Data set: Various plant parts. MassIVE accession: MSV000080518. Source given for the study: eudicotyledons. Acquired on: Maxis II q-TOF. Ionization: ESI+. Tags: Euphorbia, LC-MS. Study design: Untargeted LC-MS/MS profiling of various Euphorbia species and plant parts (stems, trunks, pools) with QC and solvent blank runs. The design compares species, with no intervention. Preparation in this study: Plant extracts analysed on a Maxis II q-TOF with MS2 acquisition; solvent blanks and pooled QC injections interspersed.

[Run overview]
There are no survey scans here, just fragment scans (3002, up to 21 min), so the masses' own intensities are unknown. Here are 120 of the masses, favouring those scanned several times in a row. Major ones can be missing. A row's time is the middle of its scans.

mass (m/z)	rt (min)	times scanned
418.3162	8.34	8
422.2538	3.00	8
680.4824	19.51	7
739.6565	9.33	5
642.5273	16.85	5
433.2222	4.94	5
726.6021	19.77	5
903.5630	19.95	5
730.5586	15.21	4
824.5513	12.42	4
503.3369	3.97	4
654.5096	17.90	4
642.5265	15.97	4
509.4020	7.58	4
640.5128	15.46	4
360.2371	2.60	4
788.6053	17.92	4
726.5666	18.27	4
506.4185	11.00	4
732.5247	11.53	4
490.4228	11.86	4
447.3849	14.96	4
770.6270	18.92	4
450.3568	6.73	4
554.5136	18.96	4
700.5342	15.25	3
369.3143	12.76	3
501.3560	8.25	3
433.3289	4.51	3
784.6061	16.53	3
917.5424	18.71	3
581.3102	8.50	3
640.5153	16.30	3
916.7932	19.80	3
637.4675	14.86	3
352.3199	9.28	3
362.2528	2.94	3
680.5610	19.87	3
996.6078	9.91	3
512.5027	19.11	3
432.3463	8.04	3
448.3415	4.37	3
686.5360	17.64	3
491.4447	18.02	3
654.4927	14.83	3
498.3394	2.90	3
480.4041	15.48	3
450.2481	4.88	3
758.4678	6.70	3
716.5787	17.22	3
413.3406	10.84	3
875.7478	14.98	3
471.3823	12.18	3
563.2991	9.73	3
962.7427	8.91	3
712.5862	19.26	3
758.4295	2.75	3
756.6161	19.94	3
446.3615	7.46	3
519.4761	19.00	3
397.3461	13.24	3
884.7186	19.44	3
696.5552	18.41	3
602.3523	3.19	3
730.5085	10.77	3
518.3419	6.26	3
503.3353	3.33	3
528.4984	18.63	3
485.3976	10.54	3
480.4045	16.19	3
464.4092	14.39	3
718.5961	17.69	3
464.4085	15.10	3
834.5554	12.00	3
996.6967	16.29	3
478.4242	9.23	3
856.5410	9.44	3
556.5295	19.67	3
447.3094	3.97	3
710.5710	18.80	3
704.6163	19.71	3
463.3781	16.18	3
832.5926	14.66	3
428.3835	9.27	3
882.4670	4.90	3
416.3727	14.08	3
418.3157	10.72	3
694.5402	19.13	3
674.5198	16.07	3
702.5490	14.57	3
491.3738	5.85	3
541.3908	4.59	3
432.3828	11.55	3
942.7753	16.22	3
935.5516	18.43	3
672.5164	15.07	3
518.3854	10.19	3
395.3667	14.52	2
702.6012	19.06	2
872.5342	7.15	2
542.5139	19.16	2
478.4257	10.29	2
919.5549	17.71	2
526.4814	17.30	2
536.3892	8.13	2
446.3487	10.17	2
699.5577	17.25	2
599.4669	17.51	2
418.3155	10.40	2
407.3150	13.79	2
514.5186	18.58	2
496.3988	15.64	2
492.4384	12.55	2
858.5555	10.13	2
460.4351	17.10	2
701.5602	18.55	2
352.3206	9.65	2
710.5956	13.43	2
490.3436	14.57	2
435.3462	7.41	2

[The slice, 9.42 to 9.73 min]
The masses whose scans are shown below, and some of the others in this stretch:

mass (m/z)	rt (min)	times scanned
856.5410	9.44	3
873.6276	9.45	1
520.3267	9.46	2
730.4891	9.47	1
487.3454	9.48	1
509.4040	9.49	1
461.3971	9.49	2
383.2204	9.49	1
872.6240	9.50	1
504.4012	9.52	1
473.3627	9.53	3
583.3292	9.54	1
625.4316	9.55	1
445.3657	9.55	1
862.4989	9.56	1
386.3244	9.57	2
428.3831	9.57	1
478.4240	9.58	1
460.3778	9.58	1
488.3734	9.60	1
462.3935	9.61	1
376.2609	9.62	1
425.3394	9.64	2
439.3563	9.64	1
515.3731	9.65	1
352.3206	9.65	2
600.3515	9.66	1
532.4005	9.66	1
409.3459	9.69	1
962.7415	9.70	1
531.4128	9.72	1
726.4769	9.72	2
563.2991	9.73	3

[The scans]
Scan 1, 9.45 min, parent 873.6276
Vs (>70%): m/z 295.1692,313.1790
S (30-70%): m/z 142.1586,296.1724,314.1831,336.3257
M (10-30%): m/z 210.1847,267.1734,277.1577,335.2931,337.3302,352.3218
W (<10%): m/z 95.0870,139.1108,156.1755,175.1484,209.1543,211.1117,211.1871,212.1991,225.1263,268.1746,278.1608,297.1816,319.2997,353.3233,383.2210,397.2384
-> By mass alone: 156.1755 C10H22N+, 142.1586 C9H20N+, 95.0870 C7H11+. Formula: undetermined. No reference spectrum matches.

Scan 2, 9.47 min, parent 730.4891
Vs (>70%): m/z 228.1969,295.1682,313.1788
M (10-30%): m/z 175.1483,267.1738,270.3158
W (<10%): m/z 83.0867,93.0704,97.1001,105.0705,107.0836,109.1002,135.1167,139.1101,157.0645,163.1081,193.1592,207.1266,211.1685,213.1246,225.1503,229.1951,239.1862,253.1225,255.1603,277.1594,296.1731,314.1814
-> By mass alone: 83.0867 C6H11+. Formula candidates: C42H68NO9+, score 0.18. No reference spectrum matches.

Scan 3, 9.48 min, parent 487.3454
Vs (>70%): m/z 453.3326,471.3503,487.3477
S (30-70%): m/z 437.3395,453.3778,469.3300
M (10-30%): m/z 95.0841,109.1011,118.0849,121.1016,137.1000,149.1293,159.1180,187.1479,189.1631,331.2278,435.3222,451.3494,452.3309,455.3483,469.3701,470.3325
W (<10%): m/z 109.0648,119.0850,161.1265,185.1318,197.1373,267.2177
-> By mass alone: 118.0849 C5H12NO2+. Formula: undetermined. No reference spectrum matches.

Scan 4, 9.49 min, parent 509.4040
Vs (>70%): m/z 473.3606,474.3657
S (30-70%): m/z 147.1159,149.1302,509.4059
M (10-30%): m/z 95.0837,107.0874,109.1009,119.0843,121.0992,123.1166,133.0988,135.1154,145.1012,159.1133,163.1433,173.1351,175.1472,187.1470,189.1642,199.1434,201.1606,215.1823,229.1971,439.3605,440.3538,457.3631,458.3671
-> Best ion formula, uncertain: C30H54NO5+. The selected precursor is its M+1 isotope peak. Confidence 0.69.

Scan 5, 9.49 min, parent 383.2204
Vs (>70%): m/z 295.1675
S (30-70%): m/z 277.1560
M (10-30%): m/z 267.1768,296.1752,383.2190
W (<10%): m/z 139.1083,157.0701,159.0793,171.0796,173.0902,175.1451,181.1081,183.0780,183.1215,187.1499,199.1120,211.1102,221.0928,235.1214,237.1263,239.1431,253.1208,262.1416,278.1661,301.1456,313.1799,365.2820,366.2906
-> Best ion formula, uncertain: C24H31O4+. Confidence 0.54.
Fragment ions: m/z 383.2190 C24H31O4+ precursor; m/z 313.1799 C20H25O3+; m/z 295.1675 C20H23O2+; m/z 277.1560 C20H21O+; m/z 267.1768 C19H23O+; m/z 253.1208 C17H17O2+; m/z 239.1431 C17H19O+; m/z 237.1263 C17H17O+; m/z 211.1102 C15H15O+; m/z 171.0796 C12H11O+; m/z 159.0793 C11H11O+

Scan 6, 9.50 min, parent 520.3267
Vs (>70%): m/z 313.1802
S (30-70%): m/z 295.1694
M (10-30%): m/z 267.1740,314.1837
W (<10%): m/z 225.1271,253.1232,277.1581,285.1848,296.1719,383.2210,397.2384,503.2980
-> Formula: undetermined. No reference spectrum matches.

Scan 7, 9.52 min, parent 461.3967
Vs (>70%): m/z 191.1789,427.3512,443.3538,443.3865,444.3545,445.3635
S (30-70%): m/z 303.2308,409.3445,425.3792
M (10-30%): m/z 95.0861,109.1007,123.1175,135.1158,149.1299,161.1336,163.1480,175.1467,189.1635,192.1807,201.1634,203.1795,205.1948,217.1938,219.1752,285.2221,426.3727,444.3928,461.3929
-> Best ion formula, uncertain: C30H53O3+. Confidence 0.85.
Fragment ions: m/z 461.3929 C30H53O3+ precursor; m/z 445.3635 C29H49O3+; m/z 443.3865 C30H51O2+; m/z 427.3512 C29H47O2+; m/z 425.3792 C30H49O+; m/z 409.3445 C29H45O+; m/z 303.2308 C20H31O2+; m/z 219.1752 C15H23O+; m/z 217.1938 C16H25+; m/z 205.1948 C15H25+; m/z 203.1795 C15H23+; m/z 201.1634 C15H21+; m/z 191.1789 C14H23+; m/z 189.1635 C14H21+; m/z 109.1007 C8H13+; m/z 95.0861 C7H11+

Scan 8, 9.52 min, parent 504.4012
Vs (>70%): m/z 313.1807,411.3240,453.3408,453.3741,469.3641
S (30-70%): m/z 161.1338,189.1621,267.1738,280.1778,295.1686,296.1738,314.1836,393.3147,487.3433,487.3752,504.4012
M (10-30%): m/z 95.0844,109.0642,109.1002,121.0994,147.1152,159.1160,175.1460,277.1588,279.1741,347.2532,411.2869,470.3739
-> Precursor loses NH3 to 487.3752, H2O + NH3 to 469.3641. Formula: undetermined. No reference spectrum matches.

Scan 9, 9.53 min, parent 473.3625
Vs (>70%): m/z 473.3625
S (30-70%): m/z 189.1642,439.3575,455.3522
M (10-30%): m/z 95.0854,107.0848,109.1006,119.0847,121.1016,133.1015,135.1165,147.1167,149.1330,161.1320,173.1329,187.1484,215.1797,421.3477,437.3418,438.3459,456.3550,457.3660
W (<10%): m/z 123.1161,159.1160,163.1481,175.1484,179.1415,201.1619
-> Composition C30H49O4+; not identified further. Confidence 0.97. Likely class: Prenol lipids. This scan alone may not settle the call.
Fragment ions: m/z 473.3625 C30H49O4+ precursor; m/z 455.3522 C30H47O3+; m/z 437.3418 C30H45O2+; m/z 215.1797 C16H23+; m/z 201.1619 C15H21+; m/z 189.1642 C14H21+; m/z 187.1484 C14H19+; m/z 179.1415 C12H19O+; m/z 173.1329 C13H17+; m/z 119.0847 C9H11+; m/z 109.1006 C8H13+; m/z 107.0848 C8H11+; m/z 95.0854 C7H11+

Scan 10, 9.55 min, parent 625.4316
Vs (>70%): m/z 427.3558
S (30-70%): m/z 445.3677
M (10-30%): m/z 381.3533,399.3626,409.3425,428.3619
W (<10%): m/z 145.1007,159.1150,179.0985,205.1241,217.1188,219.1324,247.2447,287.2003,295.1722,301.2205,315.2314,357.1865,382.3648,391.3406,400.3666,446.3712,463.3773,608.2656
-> C35H61O9+; most likely C35H60O9 as [M+H]+. No structure assigned. Confidence 0.93.
Fragment ions: m/z 463.3773 C29H51O4+; m/z 445.3677 C29H49O3+; m/z 427.3558 C29H47O2+; m/z 399.3626 C28H47O+; m/z 381.3533 C28H45+

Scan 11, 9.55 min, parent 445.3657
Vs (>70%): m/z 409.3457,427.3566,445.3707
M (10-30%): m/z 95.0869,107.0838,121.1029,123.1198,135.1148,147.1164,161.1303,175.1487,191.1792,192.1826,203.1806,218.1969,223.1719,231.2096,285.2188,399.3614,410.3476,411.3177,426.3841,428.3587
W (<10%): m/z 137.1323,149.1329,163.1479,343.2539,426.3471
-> Best ion formula, uncertain: C29H49O3+. Confidence 0.81.
Fragment ions: m/z 445.3707 C29H49O3+ precursor; m/z 427.3566 C29H47O2+; m/z 409.3457 C29H45O+; m/z 399.3614 C28H47O+; m/z 285.2188 C20H29O+; m/z 231.2096 C17H27+; m/z 203.1806 C15H23+; m/z 191.1792 C14H23+; m/z 137.1323 C10H17+; m/z 107.0838 C8H11+; m/z 95.0869 C7H11+

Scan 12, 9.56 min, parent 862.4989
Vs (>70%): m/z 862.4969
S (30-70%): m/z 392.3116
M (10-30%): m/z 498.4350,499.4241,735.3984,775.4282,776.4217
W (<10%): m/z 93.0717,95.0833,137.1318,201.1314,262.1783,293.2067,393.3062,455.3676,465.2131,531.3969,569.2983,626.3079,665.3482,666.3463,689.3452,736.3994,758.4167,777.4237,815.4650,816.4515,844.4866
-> Precursor loses H2O to 844.4866, C2H6O to 816.4515. Formula: undetermined. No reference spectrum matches.

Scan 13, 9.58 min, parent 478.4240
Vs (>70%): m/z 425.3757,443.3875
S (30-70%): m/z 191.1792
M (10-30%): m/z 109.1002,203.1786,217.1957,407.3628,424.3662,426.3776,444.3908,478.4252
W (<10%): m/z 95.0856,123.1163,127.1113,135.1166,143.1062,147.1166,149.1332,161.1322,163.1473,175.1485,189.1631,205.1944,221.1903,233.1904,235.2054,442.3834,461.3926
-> [M+NH4]+ of C30H52O3; a weak lead is Cabraleadiol, CC(C)(O)C1CCC(C)(C2CCC3(C)C2CCC2C4(C)CCC(O)C(C)(C)C4CCC23C)O1 or something close to it. Confidence 0.51.
Fragment ions: m/z 478.4252 C30H56NO3+ precursor; m/z 461.3926 C30H53O3+; m/z 443.3875 C30H51O2+; m/z 425.3757 C30H49O+; m/z 407.3628 C30H47+; m/z 235.2054 C16H27O+; m/z 233.1904 C16H25O+; m/z 221.1903 C15H25O+; m/z 217.1957 C16H25+; m/z 205.1944 C15H25+; m/z 203.1786 C15H23+; m/z 191.1792 C14H23+; m/z 189.1631 C14H21+; m/z 143.1062 C8H15O2+; m/z 127.1113 C8H15O+; m/z 109.1002 C8H13+; m/z 95.0856 C7H11+
Chance of each structure for C30H52O3 [M+NH4]+: Cabraleadiol, CC(C)(O)C1CCC(C)(C2CCC3(C)C2CCC2C4(C)CCC(O)C(C)(C)C4CCC23C)O1 18%; C=C(CCC(O)C(C)(C)O)C1CCC2(C)C1CCC1C3(C)CCC(O)C(C)(C)C3CCC12C 4%; Protopanaxadiol, CC(C)=CCCC(C)(O)C1CCC2(C)C1C(O)CC1C3(C)CCC(O)C(C)(C)C3CCC12C 3%; none of these 75%

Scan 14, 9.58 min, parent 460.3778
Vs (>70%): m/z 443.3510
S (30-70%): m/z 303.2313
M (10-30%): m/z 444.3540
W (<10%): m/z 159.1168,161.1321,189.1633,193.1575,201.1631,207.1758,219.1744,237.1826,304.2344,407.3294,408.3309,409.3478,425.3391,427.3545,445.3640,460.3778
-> C29H50NO3+; most likely C29H46O3 as [M+NH4]+. No structure assigned. Confidence 0.78.
Fragment ions: m/z 460.3778 C29H50NO3+ precursor; m/z 443.3510 C29H47O3+; m/z 425.3391 C29H45O2+; m/z 407.3294 C29H43O+; m/z 303.2313 C20H31O2+; m/z 237.1826 C15H25O2+; m/z 219.1744 C15H23O+; m/z 207.1758 C14H23O+; m/z 201.1631 C15H21+; m/z 189.1633 C14H21+

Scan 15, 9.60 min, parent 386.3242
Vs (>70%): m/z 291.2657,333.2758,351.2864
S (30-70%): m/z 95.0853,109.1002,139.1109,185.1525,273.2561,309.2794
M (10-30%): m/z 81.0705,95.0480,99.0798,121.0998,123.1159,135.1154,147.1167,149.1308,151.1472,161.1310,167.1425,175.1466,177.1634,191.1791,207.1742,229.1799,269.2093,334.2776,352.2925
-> C22H44NO4+; most likely C22H40O4 as [M+NH4]+. No structure assigned. Confidence 0.91.
Fragment ions: m/z 351.2864 C22H39O3+; m/z 333.2758 C22H37O2+; m/z 309.2794 C20H37O2+; m/z 291.2657 C20H35O+; m/z 273.2561 C20H33+; m/z 269.2093 C16H29O3+; m/z 229.1799 C13H25O3+; m/z 207.1742 C14H23O+; m/z 191.1791 C14H23+; m/z 185.1525 C11H21O2+; m/z 177.1634 C13H21+; m/z 167.1425 C11H19O+; m/z 151.1472 C11H19+; m/z 139.1109 C9H15O+; m/z 109.1002 C8H13+; m/z 99.0798 C6H11O+; m/z 95.0853 C7H11+; m/z 95.0480 C6H7O+; m/z 81.0705 C6H9+

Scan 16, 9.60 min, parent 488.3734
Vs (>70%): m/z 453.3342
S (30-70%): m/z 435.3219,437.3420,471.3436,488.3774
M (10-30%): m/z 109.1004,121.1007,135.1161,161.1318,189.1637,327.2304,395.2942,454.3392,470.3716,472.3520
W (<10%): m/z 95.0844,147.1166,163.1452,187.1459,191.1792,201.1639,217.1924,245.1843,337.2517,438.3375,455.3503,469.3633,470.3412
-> C30H50NO4+; most likely C30H46O4 as [M+NH4]+. No structure assigned. This scan alone may not settle the call. Confidence 0.92.
Fragment ions: m/z 488.3774 C30H50NO4+ precursor; m/z 471.3436 C30H47O4+; m/z 453.3342 C30H45O3+; m/z 438.3375 C29H44NO2+; m/z 435.3219 C30H43O2+; m/z 395.2942 C27H39O2+; m/z 327.2304 C22H31O2+; m/z 217.1924 C16H25+; m/z 201.1639 C15H21+; m/z 191.1792 C14H23+; m/z 189.1637 C14H21+; m/z 187.1459 C14H19+; m/z 109.1004 C8H13+; m/z 95.0844 C7H11+

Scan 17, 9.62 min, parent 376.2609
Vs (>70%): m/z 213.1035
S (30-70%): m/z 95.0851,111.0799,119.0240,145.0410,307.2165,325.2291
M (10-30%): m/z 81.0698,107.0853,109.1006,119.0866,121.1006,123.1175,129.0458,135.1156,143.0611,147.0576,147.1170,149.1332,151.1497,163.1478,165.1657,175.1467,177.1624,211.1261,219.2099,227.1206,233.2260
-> By mass alone: 151.1497 C11H19+. Formula candidates: C19H39NO4P+, score 0.48. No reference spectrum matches.

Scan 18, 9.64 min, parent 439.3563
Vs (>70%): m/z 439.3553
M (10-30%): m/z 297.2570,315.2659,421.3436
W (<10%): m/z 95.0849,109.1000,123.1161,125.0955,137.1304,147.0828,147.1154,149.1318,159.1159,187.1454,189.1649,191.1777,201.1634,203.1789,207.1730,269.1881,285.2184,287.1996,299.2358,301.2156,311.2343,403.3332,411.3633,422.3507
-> Best ion formula, uncertain: C30H47O2+. Confidence 0.89.
Fragment ions: m/z 439.3553 C30H47O2+ precursor; m/z 421.3436 C30H45O+; m/z 411.3633 C29H47O+; m/z 403.3332 C30H43+; m/z 315.2659 C22H35O+; m/z 311.2343 C22H31O+; m/z 301.2156 C20H29O2+; m/z 299.2358 C21H31O+; m/z 297.2570 C22H33+; m/z 287.1996 C19H27O2+; m/z 285.2184 C20H29O+; m/z 269.1881 C19H25O+; m/z 207.1730 C14H23O+; m/z 203.1789 C15H23+; m/z 201.1634 C15H21+; m/z 191.1777 C14H23+; m/z 189.1649 C14H21+; m/z 137.1304 C10H17+; m/z 125.0955 C8H13O+; m/z 109.1000 C8H13+; m/z 95.0849 C7H11+

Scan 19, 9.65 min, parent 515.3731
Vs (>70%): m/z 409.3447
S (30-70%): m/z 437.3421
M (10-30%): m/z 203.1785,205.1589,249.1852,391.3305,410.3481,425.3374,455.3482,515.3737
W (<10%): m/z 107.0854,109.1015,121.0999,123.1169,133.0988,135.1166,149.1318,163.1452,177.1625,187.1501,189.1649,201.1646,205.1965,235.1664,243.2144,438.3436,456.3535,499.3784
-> Best ion formula, uncertain: C32H51O5+. Confidence 0.88.
Fragment ions: m/z 515.3737 C32H51O5+ precursor; m/z 455.3482 C30H47O3+; m/z 437.3421 C30H45O2+; m/z 425.3374 C29H45O2+; m/z 409.3447 C29H45O+; m/z 391.3305 C29H43+; m/z 249.1852 C16H25O2+; m/z 235.1664 C15H23O2+; m/z 205.1589 C14H21O+; m/z 203.1785 C15H23+; m/z 201.1646 C15H21+; m/z 189.1649 C14H21+; m/z 177.1625 C13H21+; m/z 109.1015 C8H13+; m/z 107.0854 C8H11+

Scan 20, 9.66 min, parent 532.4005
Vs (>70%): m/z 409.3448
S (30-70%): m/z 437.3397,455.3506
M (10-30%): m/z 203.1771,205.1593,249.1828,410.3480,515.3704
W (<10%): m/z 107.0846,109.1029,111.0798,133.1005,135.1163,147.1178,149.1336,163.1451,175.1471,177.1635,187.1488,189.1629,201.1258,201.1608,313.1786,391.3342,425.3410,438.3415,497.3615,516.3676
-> C32H54NO5+; most likely C32H50O5 as [M+NH4]+. No structure assigned. Confidence 0.80.
Fragment ions: m/z 516.3676 C31H50NO5+; m/z 515.3704 C32H51O5+; m/z 497.3615 C32H49O4+; m/z 455.3506 C30H47O3+; m/z 437.3397 C30H45O2+; m/z 425.3410 C29H45O2+; m/z 409.3448 C29H45O+; m/z 391.3342 C29H43+; m/z 249.1828 C16H25O2+; m/z 205.1593 C14H21O+; m/z 203.1771 C15H23+; m/z 189.1629 C14H21+; m/z 177.1635 C13H21+; m/z 111.0798 C7H11O+; m/z 107.0846 C8H11+
Chance of each structure for C32H50O5 [M+NH4]+: 2alpha-hydroxy-3beta-acetyloxy-betulic acid, C=C(C)C1CCC2(C(=O)O)CCC3(C)C(CCC4C5(C)CC(O)C(OC(C)=O)C(C)(C)C5CCC43C)C12 15%; C=C(C)C1CCC2(C(=O)O)CCC3(COC(C)=O)C(CCC4C5(C)CCC(O)C(C)(C)C5CCC43C)C12 5%; COC(=O)C12CCC(C)(C)CC1C1=CCC3C4(C)CC(OC=O)C(O)C(C)(C)C4CCC3(C)C1(C)CC2 4%; none of these 76%

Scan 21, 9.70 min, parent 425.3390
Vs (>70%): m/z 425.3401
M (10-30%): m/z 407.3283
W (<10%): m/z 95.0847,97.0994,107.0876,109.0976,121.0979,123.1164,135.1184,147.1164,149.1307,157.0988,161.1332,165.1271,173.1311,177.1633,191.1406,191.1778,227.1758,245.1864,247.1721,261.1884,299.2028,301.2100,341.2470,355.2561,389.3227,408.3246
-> Best ion formula, uncertain: C29H45O2+. Confidence 0.57.
Fragment ions: m/z 425.3401 C29H45O2+ precursor; m/z 407.3283 C29H43O+; m/z 389.3227 C29H41+; m/z 341.2470 C23H33O2+; m/z 299.2028 C20H27O2+; m/z 191.1778 C14H23+; m/z 191.1406 C13H19O+; m/z 177.1633 C13H21+; m/z 173.1311 C13H17+; m/z 165.1271 C11H17O+; m/z 97.0994 C7H13+; m/z 95.0847 C7H11+
Chance of each structure for C29H44O2 [M+H]+: CC(C)=CCCC(C)C1C(O)CC2C3CC=C4C5(CC5)C(=O)CCC4(C)C3CCC21C 20%; CC(C)=CCCC(C)C1CC(O)C2C3CC=C4C5(CC5)C(=O)CCC4(C)C3CCC12C 12%; CC(C)=CCC(O)C(C)C1CCC2C3CC=C4C5(CC5)C(=O)CCC4(C)C3CCC12C 8%; none of these 60%

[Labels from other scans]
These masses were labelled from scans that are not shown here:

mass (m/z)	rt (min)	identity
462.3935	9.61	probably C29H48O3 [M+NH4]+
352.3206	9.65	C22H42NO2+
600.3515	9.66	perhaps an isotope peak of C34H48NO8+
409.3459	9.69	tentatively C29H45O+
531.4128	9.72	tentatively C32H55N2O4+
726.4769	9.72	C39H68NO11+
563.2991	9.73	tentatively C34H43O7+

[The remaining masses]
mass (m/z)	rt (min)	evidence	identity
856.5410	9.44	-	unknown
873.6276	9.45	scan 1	unknown
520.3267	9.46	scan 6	unknown
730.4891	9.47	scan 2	unknown
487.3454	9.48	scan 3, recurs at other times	unknown (perhaps background, or a peak's tail)
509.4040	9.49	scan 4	perhaps an isotope peak of C30H54NO5+
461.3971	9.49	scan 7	tentatively C30H53O3+
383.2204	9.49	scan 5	tentatively C24H31O4+
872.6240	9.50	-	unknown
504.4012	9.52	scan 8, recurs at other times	unknown (perhaps background, or a peak's tail)
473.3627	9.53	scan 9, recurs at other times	probably C30H49O4+ (perhaps background, or a peak's tail)
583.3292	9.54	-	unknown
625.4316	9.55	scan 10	probably C35H60O9 [M+H]+
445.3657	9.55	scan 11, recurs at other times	tentatively C29H49O3+ (perhaps background, or a peak's tail)
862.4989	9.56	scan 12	unknown
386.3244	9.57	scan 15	probably C22H40O4 [M+NH4]+
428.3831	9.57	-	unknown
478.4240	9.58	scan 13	tentatively Cabraleadiol or an isomer, C30H52O3 [M+NH4]+
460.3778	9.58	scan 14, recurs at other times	probably C29H46O3 [M+NH4]+ (perhaps background, or a peak's tail)
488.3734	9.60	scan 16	probably C30H46O4 [M+NH4]+
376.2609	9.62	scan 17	unknown
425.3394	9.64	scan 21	tentatively C29H45O2+
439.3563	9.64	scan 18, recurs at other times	tentatively C30H47O2+ (perhaps background, or a peak's tail)
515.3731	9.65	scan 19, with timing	probably [M+H]+ of the molecule that gives 532.4005 (C32H50O5)
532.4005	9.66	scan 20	probably C32H50O5 [M+NH4]+
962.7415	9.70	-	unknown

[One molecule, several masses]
- At 9.66 min, 2 masses probably come from one molecule, C32H50O5: 532.4005 [M+NH4]+ and 515.3731 [M+H]+.